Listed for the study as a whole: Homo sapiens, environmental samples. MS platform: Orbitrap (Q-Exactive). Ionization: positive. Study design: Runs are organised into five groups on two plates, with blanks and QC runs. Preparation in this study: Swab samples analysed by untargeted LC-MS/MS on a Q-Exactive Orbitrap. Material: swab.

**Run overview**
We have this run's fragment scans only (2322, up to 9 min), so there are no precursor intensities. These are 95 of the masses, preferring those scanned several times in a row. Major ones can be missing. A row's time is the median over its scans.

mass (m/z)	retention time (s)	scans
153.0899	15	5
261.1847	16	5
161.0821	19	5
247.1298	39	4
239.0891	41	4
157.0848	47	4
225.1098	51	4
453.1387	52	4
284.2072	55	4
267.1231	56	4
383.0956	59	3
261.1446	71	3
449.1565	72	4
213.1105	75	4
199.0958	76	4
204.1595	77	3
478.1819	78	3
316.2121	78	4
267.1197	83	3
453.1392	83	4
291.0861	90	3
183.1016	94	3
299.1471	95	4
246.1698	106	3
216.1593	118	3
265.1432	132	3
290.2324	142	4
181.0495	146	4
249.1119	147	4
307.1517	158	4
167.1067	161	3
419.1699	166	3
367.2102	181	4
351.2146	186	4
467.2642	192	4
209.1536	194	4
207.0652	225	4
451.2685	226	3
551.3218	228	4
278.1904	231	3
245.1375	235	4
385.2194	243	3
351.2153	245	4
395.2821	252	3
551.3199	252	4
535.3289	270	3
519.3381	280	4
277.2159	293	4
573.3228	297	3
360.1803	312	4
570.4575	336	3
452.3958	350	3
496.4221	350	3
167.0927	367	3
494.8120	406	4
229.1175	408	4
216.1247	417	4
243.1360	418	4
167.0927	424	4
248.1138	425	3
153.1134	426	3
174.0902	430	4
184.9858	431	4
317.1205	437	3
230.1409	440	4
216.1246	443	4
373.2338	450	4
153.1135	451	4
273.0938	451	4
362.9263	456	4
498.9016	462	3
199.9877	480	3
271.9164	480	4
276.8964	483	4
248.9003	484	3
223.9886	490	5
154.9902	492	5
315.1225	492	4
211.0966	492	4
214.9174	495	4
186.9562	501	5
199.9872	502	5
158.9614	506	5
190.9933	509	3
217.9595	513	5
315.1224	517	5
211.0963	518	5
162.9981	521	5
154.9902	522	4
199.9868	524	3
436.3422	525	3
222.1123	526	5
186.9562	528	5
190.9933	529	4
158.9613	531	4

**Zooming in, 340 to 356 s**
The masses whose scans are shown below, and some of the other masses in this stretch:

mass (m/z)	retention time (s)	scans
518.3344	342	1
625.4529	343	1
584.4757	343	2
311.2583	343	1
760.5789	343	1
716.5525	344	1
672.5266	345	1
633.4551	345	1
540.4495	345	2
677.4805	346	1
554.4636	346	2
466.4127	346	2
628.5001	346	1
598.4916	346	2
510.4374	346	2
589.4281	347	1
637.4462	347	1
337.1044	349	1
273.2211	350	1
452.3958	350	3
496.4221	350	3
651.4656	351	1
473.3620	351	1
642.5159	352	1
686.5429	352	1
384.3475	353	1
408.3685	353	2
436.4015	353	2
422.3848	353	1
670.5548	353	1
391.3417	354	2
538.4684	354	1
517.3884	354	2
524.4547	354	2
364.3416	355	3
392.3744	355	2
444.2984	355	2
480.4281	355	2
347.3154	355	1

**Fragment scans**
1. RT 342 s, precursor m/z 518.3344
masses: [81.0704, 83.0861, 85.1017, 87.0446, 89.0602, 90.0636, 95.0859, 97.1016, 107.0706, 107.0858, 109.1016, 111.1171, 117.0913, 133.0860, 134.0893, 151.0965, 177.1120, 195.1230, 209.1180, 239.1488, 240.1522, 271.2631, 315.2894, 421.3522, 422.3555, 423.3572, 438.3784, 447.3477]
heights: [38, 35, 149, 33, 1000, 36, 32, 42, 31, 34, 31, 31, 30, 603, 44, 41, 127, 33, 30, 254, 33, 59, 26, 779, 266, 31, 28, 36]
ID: [M+NH4]+ of C23H48O9S; a weak lead is CCCCCCCCCCCCCOCCOCCOCCOCCOCCOS(=O)(=O)O or something close to it. Estimated probability 0.69.
Annotated peaks:
- 421.3522: C23H49O6+
- 271.2631: C17H35O2+
- 239.1488: C10H23O6+
- 177.1120: C8H17O4+
- 151.0965: C6H15O4+
- 133.0860: C6H13O3+
- 97.1016: C7H13+
- 89.0602: C4H9O2+
- 85.1017: C6H13+

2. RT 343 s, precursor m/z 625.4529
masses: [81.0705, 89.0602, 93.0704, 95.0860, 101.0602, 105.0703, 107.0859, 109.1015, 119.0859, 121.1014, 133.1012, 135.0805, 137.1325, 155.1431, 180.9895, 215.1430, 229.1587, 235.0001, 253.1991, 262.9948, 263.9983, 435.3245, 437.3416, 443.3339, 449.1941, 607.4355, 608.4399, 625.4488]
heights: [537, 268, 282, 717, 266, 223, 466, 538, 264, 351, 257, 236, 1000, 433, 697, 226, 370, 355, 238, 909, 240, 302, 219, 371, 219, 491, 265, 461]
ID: Tentative composition C32H65O11+. Another ion of the same compound would help confirm this. Estimated probability 0.61.
Annotated peaks:
- 625.4488: precursor
- 229.1587: C16H21O+
- 215.1430: C15H19O+
- 155.1431: C10H19O+
- 137.1325: C10H17+
- 133.1012: C10H13+
- 119.0859: C9H11+
- 109.1015: C8H13+
- 107.0859: C8H11+
- 105.0703: C8H9+
- 101.0602: C5H9O2+
- 95.0860: C7H11+
- 93.0704: C7H9+
- 89.0602: C4H9O2+
- 81.0705: C6H9+

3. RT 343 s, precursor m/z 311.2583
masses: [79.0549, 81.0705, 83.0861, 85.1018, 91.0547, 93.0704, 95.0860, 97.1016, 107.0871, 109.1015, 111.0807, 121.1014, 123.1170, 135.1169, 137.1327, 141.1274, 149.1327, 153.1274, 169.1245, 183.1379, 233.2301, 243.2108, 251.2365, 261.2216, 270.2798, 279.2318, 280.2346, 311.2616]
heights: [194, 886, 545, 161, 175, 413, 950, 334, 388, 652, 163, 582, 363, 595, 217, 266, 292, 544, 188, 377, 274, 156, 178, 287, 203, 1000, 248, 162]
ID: Likely the lipid FA 18:2;O methyl ester (C19H34O3, [M+H]+). Estimated probability 0.80.
Annotated peaks:
- 311.2616: precursor
- 279.2318: C18H31O2+
- 261.2216: C18H29O+
- 251.2365: C17H31O+
- 243.2108: C18H27+
- 183.1379: C11H19O2+
- 153.1274: C10H17O+
- 149.1327: C11H17+
- 141.1274: C9H17O+
- 137.1327: C10H17+
- 135.1169: C10H15+
- 123.1170: C9H15+
- 111.0807: C7H11O+
- 109.1015: C8H13+
- 97.1016: C7H13+
- 95.0860: C7H11+
- 93.0704: C7H9+
- 91.0547: C7H7+
- 85.1018: C6H13+
- 83.0861: C6H11+
- 81.0705: C6H9+
- 79.0549: C6H7+

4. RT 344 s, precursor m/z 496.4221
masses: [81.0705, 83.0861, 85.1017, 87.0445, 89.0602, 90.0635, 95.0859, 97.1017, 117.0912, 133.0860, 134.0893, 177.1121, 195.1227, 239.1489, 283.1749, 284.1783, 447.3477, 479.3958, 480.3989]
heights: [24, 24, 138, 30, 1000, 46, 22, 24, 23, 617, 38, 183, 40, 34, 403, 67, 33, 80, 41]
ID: C26H58NO7+; most likely C26H54O7 as [M+NH4]+. No structure assigned. Estimated probability 0.89.
Annotated peaks:
- 479.3958: C26H55O7+
- 283.1749: C12H27O7+
- 85.1017: C6H13+

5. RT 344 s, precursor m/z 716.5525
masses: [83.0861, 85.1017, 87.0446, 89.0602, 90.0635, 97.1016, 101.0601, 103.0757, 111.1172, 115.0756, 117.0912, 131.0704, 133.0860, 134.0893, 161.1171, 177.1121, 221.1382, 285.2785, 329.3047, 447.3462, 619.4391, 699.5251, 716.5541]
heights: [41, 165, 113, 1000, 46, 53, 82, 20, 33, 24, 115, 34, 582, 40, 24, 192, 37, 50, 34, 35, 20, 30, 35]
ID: C36H78NO12+; most likely C36H74O12 as [M+NH4]+. No structure assigned. Estimated probability 0.73.
Possible structures for C36H74O12 [M+NH4]+ (probability):
- CCCCCCCCCCCCCCOCCOCCOCCOCCOCCOCCOCCOCCOCCOCCOCCO (0.46)
- other (0.54)
Annotated peaks:
- 716.5541: precursor
- 285.2785: C18H37O2+
- 177.1121: C8H17O4+
- 133.0860: C6H13O3+
- 117.0912: C6H13O2+
- 101.0601: C5H9O2+
- 97.1016: C7H13+
- 89.0602: C4H9O2+
- 87.0446: C4H7O2+
- 85.1017: C6H13+
- 83.0861: C6H11+

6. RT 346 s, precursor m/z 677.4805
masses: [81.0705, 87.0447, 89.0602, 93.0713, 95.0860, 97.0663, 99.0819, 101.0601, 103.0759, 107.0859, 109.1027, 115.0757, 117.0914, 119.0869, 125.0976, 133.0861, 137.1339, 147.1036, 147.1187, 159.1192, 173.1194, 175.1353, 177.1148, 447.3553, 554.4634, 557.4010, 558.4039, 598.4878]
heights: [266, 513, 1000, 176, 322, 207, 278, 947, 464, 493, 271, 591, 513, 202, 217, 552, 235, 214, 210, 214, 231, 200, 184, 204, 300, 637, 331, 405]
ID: C34H70NaO11+; most likely C34H70O11 as [M+Na]+. No structure assigned. Estimated probability 0.89. Likely class: Organooxygen compounds. Another ion of the same compound would help confirm this.
Annotated peaks:
- 557.4010: C29H58NaO8+
- 133.0861: C6H13O3+
- 117.0914: C6H13O2+
- 115.0757: C6H11O2+
- 107.0859: C8H11+
- 103.0759: C5H11O2+
- 101.0601: C5H9O2+
- 95.0860: C7H11+
- 89.0602: C4H9O2+
- 87.0447: C4H7O2+
- 81.0705: C6H9+

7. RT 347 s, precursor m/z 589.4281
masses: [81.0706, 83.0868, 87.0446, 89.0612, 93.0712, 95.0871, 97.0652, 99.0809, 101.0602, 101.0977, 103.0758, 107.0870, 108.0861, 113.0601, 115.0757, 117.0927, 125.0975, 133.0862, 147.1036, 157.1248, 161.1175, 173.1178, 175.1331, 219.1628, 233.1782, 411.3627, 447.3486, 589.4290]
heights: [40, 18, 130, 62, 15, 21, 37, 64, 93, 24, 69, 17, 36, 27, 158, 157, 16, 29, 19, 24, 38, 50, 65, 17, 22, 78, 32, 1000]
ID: Fragments with one fitting formula: 173.1178 C9H17O3+, 161.1175 C8H17O3+, 133.0862 C6H13O3+, 115.0757 C6H11O2+, 113.0601 C6H9O2+, 103.0758 C5H11O2+, 101.0602 C5H9O2+, 99.0809 C6H11O+, 97.0652 C6H9O+, 87.0446 C4H7O2+, 81.0706 C6H9+.

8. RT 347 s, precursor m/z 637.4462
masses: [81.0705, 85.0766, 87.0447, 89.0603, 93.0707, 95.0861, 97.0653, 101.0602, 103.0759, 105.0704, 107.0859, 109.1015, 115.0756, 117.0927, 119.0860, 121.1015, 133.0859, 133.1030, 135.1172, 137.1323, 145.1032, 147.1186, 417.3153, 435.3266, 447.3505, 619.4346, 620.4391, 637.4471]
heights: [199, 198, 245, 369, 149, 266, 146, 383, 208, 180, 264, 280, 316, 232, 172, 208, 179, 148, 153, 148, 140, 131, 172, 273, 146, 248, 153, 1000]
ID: Tentative composition C40H61O6+. Estimated probability 0.87.
Annotated peaks:
- 637.4471: precursor
- 619.4346: C40H59O5+
- 435.3266: C30H43O2+
- 417.3153: C30H41O+
- 137.1323: C10H17+
- 135.1172: C10H15+
- 119.0860: C9H11+
- 115.0756: C6H11O2+
- 109.1015: C8H13+
- 107.0859: C8H11+
- 105.0704: C8H9+
- 103.0759: C5H11O2+
- 101.0602: C5H9O2+
- 97.0653: C6H9O+
- 95.0861: C7H11+
- 93.0707: C7H9+
- 87.0447: C4H7O2+
- 81.0705: C6H9+

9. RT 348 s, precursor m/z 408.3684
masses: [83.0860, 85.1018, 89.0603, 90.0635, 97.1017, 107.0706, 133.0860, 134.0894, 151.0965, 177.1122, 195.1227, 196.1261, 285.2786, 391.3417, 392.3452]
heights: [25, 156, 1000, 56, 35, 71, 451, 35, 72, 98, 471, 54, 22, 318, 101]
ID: [M+NH4]+ of C22H46O5; a weak lead is 2-[2-[2-(2-tetradecoxyethoxy)ethoxy]ethoxy]ethanol, CCCCCCCCCCCCCCOCCOCCOCCOCCO or something close to it. Estimated probability 0.69.
Annotated peaks:
- 391.3417: C22H47O5+
- 195.1227: C8H19O5+
- 151.0965: C6H15O4+
- 107.0706: C4H11O3+
- 85.1018: C6H13+

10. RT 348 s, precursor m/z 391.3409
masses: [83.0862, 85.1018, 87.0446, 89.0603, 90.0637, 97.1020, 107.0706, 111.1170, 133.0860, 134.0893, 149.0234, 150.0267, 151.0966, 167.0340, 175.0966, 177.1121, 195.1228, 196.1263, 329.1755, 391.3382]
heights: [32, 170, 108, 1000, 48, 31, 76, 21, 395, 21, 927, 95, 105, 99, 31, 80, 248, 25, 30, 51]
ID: Elutes with scan 9, and the two masses fit one molecule, C22H46O5, as [M+NH4]+ there and [M+H]+ here. [M+H]+ of C22H46O5; probably 2-[2-[2-(2-tetradecoxyethoxy)ethoxy]ethoxy]ethanol, CCCCCCCCCCCCCCOCCOCCOCCOCCO or a near isomer. Estimated probability 0.70.
Annotated peaks:
- 391.3382: precursor
- 195.1228: C8H19O5+
- 151.0966: C6H15O4+
- 107.0706: C4H11O3+
- 87.0446: C4H7O2+
- 85.1018: C6H13+

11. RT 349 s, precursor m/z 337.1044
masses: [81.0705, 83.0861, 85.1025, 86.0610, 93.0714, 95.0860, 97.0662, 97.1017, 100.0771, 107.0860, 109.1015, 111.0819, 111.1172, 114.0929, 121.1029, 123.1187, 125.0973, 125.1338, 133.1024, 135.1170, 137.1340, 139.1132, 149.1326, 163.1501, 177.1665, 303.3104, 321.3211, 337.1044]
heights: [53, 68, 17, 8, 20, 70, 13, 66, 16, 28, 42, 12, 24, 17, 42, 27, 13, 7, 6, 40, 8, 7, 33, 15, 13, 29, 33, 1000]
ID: [M+Na]+ of C18H18O5, probably Diethylene glycol dibenzoate, O=C(OCCOCCOC(=O)c1ccccc1)c1ccccc1. Another ion of the same compound would help confirm this. Estimated probability 0.79.
Annotated peaks:
- 337.1044: precursor
- 135.1170: C10H15+
- 109.1015: C8H13+
- 107.0860: C8H11+
- 97.1017: C7H13+
- 95.0860: C7H11+
- 83.0861: C6H11+
- 81.0705: C6H9+

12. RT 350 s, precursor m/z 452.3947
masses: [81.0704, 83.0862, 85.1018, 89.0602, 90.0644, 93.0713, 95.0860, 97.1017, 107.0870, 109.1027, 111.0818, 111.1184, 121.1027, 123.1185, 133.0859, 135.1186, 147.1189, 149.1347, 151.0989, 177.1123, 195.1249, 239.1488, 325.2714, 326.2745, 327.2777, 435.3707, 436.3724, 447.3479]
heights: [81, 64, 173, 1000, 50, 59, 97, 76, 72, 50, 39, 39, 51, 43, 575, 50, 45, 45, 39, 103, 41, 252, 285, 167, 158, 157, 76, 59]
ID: Tentative composition C24H54NO6+. Estimated probability 0.67.
Possible structures for C24H50O6 [M+NH4]+ (probability):
- CCCCCCCCCCCCCCOCCOCCOCCOCCOCCO (0.38)
- other (0.62)
Annotated peaks:
- 239.1488: C10H23O6+
- 97.1017: C7H13+
- 95.0860: C7H11+
- 85.1018: C6H13+
- 83.0862: C6H11+
- 81.0704: C6H9+

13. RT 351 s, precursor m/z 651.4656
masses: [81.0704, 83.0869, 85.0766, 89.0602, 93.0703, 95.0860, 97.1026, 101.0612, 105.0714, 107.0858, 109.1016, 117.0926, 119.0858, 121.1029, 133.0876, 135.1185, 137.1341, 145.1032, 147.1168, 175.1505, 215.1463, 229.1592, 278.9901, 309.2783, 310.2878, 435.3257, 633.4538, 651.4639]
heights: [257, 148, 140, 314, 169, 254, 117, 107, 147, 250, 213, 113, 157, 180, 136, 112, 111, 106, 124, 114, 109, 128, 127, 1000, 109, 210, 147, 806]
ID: Losses from the precursor: H2O to 633.4538. Fragments with one fitting formula: 147.1168 C11H15+, 119.0858 C9H11+, 109.1016 C8H13+, 107.0858 C8H11+, 95.0860 C7H11+, 93.0703 C7H9+, 89.0602 C4H9O2+, 85.0766 C4H9N2+, 81.0704 C6H9+.

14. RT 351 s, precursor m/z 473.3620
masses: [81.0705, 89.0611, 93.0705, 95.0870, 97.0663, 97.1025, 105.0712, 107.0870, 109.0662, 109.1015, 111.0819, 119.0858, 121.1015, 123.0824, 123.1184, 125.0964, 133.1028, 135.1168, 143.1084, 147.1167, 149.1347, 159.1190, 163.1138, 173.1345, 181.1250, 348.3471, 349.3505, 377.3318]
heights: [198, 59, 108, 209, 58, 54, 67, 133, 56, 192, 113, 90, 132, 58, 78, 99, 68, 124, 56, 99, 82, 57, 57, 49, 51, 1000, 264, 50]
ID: Composition C30H49O4+; not identified further. Much of the strong signal is not assigned to this ion.

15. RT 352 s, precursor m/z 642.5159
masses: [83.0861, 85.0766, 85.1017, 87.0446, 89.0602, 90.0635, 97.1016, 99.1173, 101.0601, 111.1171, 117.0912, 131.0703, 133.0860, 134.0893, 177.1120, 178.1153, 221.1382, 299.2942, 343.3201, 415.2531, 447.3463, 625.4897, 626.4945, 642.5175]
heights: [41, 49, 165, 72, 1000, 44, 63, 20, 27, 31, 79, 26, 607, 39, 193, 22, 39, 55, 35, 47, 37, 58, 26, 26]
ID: [M+NH4]+ of C33H68O10; a weak lead is CCCCCCCCCCCCCCCOCCOCCOCCOCCOCCOCCOCCOCCOCCO or something close to it. Estimated probability 0.52.
Annotated peaks:
- 642.5175: precursor
- 625.4897: C33H69O10+
- 415.2531: C18H39O10+
- 299.2942: C19H39O2+
- 177.1120: C8H17O4+
- 133.0860: C6H13O3+
- 117.0912: C6H13O2+
- 97.1016: C7H13+
- 89.0602: C4H9O2+
- 87.0446: C4H7O2+
- 85.1017: C6H13+
- 83.0861: C6H11+

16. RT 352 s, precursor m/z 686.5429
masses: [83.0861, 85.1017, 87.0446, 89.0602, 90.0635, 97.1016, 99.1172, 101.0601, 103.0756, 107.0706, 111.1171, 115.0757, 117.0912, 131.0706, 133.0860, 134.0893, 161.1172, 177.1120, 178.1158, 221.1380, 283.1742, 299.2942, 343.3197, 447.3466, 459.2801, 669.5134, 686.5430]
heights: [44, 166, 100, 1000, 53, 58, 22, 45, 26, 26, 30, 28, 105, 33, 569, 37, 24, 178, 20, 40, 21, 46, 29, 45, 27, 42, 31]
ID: [M+NH4]+ of C35H72O11; a weak lead is CCCCCCCCCCCCCCCOCCOCCOCCOCCOCCOCCOCCOCCOCCOCCO or something close to it. Estimated probability 0.62.
Annotated peaks:
- 686.5430: precursor
- 669.5134: C35H73O11+
- 299.2942: C19H39O2+
- 221.1380: C10H21O5+
- 177.1120: C8H17O4+
- 133.0860: C6H13O3+
- 117.0912: C6H13O2+
- 101.0601: C5H9O2+
- 97.1016: C7H13+
- 89.0602: C4H9O2+
- 87.0446: C4H7O2+
- 85.1017: C6H13+
- 83.0861: C6H11+

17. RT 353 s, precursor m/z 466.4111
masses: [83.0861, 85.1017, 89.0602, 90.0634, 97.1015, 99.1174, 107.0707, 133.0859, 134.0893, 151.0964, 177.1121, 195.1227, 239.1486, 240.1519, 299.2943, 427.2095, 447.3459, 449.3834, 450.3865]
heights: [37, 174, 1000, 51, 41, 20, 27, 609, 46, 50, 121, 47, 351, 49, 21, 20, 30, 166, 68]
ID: [M+NH4]+ of C25H52O6; a weak lead is CCCCCCCCCCCCCCCOCCOCCOCCOCCOCCO or something close to it. Estimated probability 0.54.
Annotated peaks:
- 449.3834: C25H53O6+
- 239.1486: C10H23O6+
- 195.1227: C8H19O5+
- 151.0964: C6H15O4+
- 97.1015: C7H13+
- 85.1017: C6H13+

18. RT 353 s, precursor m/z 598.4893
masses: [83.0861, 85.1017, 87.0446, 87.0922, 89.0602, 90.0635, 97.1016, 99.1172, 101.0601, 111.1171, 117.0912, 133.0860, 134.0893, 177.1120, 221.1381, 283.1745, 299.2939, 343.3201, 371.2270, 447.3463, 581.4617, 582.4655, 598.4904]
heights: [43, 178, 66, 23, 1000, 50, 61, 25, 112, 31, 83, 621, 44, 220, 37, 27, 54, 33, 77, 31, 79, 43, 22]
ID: [M+NH4]+ of C31H64O9; a weak lead is CCCCCCCCCCCCCCCOCCOCCOCCOCCOCCOCCOCCOCCO or something close to it. Estimated probability 0.67.
Annotated peaks:
- 598.4904: precursor
- 581.4617: C31H65O9+
- 371.2270: C16H35O9+
- 299.2939: C19H39O2+
- 117.0912: C6H13O2+
- 101.0601: C5H9O2+
- 97.1016: C7H13+
- 87.0446: C4H7O2+
- 85.1017: C6H13+
- 83.0861: C6H11+

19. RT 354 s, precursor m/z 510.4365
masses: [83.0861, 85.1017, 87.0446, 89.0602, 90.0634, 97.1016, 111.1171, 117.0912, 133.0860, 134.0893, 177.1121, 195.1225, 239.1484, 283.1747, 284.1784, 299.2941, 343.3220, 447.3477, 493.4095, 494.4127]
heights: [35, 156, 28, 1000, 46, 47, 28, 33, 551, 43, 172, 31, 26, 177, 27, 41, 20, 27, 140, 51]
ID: [M+NH4]+ of C27H56O7; a weak lead is CCCCCCCCCCCCCCCOCCOCCOCCOCCOCCOCCO or something close to it. Estimated probability 0.51.
Annotated peaks:
- 493.4095: C27H57O7+
- 283.1747: C12H27O7+
- 97.1016: C7H13+
- 85.1017: C6H13+

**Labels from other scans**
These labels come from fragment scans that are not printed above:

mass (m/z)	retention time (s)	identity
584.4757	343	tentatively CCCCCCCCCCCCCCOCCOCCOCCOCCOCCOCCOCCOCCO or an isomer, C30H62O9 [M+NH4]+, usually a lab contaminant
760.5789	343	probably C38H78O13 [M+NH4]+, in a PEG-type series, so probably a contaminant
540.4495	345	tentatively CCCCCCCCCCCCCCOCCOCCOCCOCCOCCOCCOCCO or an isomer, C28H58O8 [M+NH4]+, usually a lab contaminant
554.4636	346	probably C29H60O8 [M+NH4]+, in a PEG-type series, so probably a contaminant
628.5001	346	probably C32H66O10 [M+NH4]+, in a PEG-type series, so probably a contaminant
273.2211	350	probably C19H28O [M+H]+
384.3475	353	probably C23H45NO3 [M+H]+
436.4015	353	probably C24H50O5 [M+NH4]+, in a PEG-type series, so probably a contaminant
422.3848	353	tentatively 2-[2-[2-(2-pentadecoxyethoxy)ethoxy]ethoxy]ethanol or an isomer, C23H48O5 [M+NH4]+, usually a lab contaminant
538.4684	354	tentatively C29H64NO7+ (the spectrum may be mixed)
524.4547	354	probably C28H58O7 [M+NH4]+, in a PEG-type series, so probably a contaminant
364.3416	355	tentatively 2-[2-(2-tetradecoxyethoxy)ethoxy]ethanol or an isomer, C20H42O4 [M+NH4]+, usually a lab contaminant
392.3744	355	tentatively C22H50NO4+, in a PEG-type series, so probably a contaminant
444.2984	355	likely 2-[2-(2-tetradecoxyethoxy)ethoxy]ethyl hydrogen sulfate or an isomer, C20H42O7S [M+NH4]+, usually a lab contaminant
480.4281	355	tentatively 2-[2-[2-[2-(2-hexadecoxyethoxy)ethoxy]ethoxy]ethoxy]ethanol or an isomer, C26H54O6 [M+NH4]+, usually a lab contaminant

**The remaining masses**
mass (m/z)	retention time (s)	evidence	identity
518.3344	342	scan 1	tentatively CCCCCCCCCCCCCOCCOCCOCCOCCOCCOS(=O)(=O)O or an isomer, C23H48O9S [M+NH4]+, usually a lab contaminant
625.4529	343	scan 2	tentatively C32H65O11+
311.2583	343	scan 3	likely FA 18:2;O methyl ester, C19H34O3 [M+H]+
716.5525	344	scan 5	probably C36H74O12 [M+NH4]+, in a PEG-type series, so probably a contaminant
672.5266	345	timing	probably [M+NH4]+ of the molecule that gives 677.4805 (C34H70O11)
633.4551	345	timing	probably [M+Na]+ of the molecule that gives 628.5001 (C32H66O10), in a PEG-type series, so probably a contaminant
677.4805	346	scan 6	probably C34H70O11 [M+Na]+
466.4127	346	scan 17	tentatively CCCCCCCCCCCCCCCOCCOCCOCCOCCOCCO or an isomer, C25H52O6 [M+NH4]+, usually a lab contaminant
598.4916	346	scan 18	tentatively CCCCCCCCCCCCCCCOCCOCCOCCOCCOCCOCCOCCOCCO or an isomer, C31H64O9 [M+NH4]+, usually a lab contaminant
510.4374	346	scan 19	tentatively CCCCCCCCCCCCCCCOCCOCCOCCOCCOCCOCCO or an isomer, C27H56O7 [M+NH4]+, usually a lab contaminant
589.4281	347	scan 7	unknown
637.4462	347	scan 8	tentatively C40H61O6+
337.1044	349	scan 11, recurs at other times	likely Diethylene glycol dibenzoate, C18H18O5 [M+Na]+, usually a lab contaminant (perhaps background, or a peak's tail)
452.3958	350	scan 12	tentatively C24H54NO6+, in a PEG-type series, so probably a contaminant
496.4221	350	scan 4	probably C26H54O7 [M+NH4]+, in a PEG-type series, so probably a contaminant
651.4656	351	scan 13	unknown
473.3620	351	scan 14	probably C30H49O4+ (the spectrum may be mixed)
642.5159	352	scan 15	tentatively CCCCCCCCCCCCCCCOCCOCCOCCOCCOCCOCCOCCOCCOCCO or an isomer, C33H68O10 [M+NH4]+, usually a lab contaminant
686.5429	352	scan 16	tentatively CCCCCCCCCCCCCCCOCCOCCOCCOCCOCCOCCOCCOCCOCCOCCO or an isomer, C35H72O11 [M+NH4]+, usually a lab contaminant
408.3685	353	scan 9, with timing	probably [M+NH4]+ of the molecule that gives 391.3417 (C22H46O5), usually a lab contaminant
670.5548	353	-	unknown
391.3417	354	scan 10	likely 2-[2-[2-(2-tetradecoxyethoxy)ethoxy]ethoxy]ethanol or an isomer, C22H46O5 [M+H]+, usually a lab contaminant
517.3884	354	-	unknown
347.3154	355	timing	probably [M+H]+ of the molecule that gives 364.3416 (tentatively 2-[2-(2-tetradecoxyethoxy)ethoxy]ethanol or an isomer), usually a lab contaminant

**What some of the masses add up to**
- At 346 s, 2 masses probably come from one molecule, C34H70O11: 677.4805 [M+Na]+ and 672.5266 [M+NH4]+.
- At 346 s, 2 masses probably come from one molecule, C32H66O10, in a PEG-type series, so probably a contaminant: 628.5001 [M+NH4]+ and 633.4551 [M+Na]+.
- At 354 s, 2 masses probably come from one molecule, likely 2-[2-[2-(2-tetradecoxyethoxy)ethoxy]ethoxy]ethanol or an isomer (C22H46O5), usually a lab contaminant: 391.3417 [M+H]+ and 408.3685 [M+NH4]+.
- At 355 s, 2 masses probably come from one molecule, tentatively 2-[2-(2-tetradecoxyethoxy)ethoxy]ethanol or an isomer (C20H42O4), usually a lab contaminant: 364.3416 [M+NH4]+ and 347.3154 [M+H]+.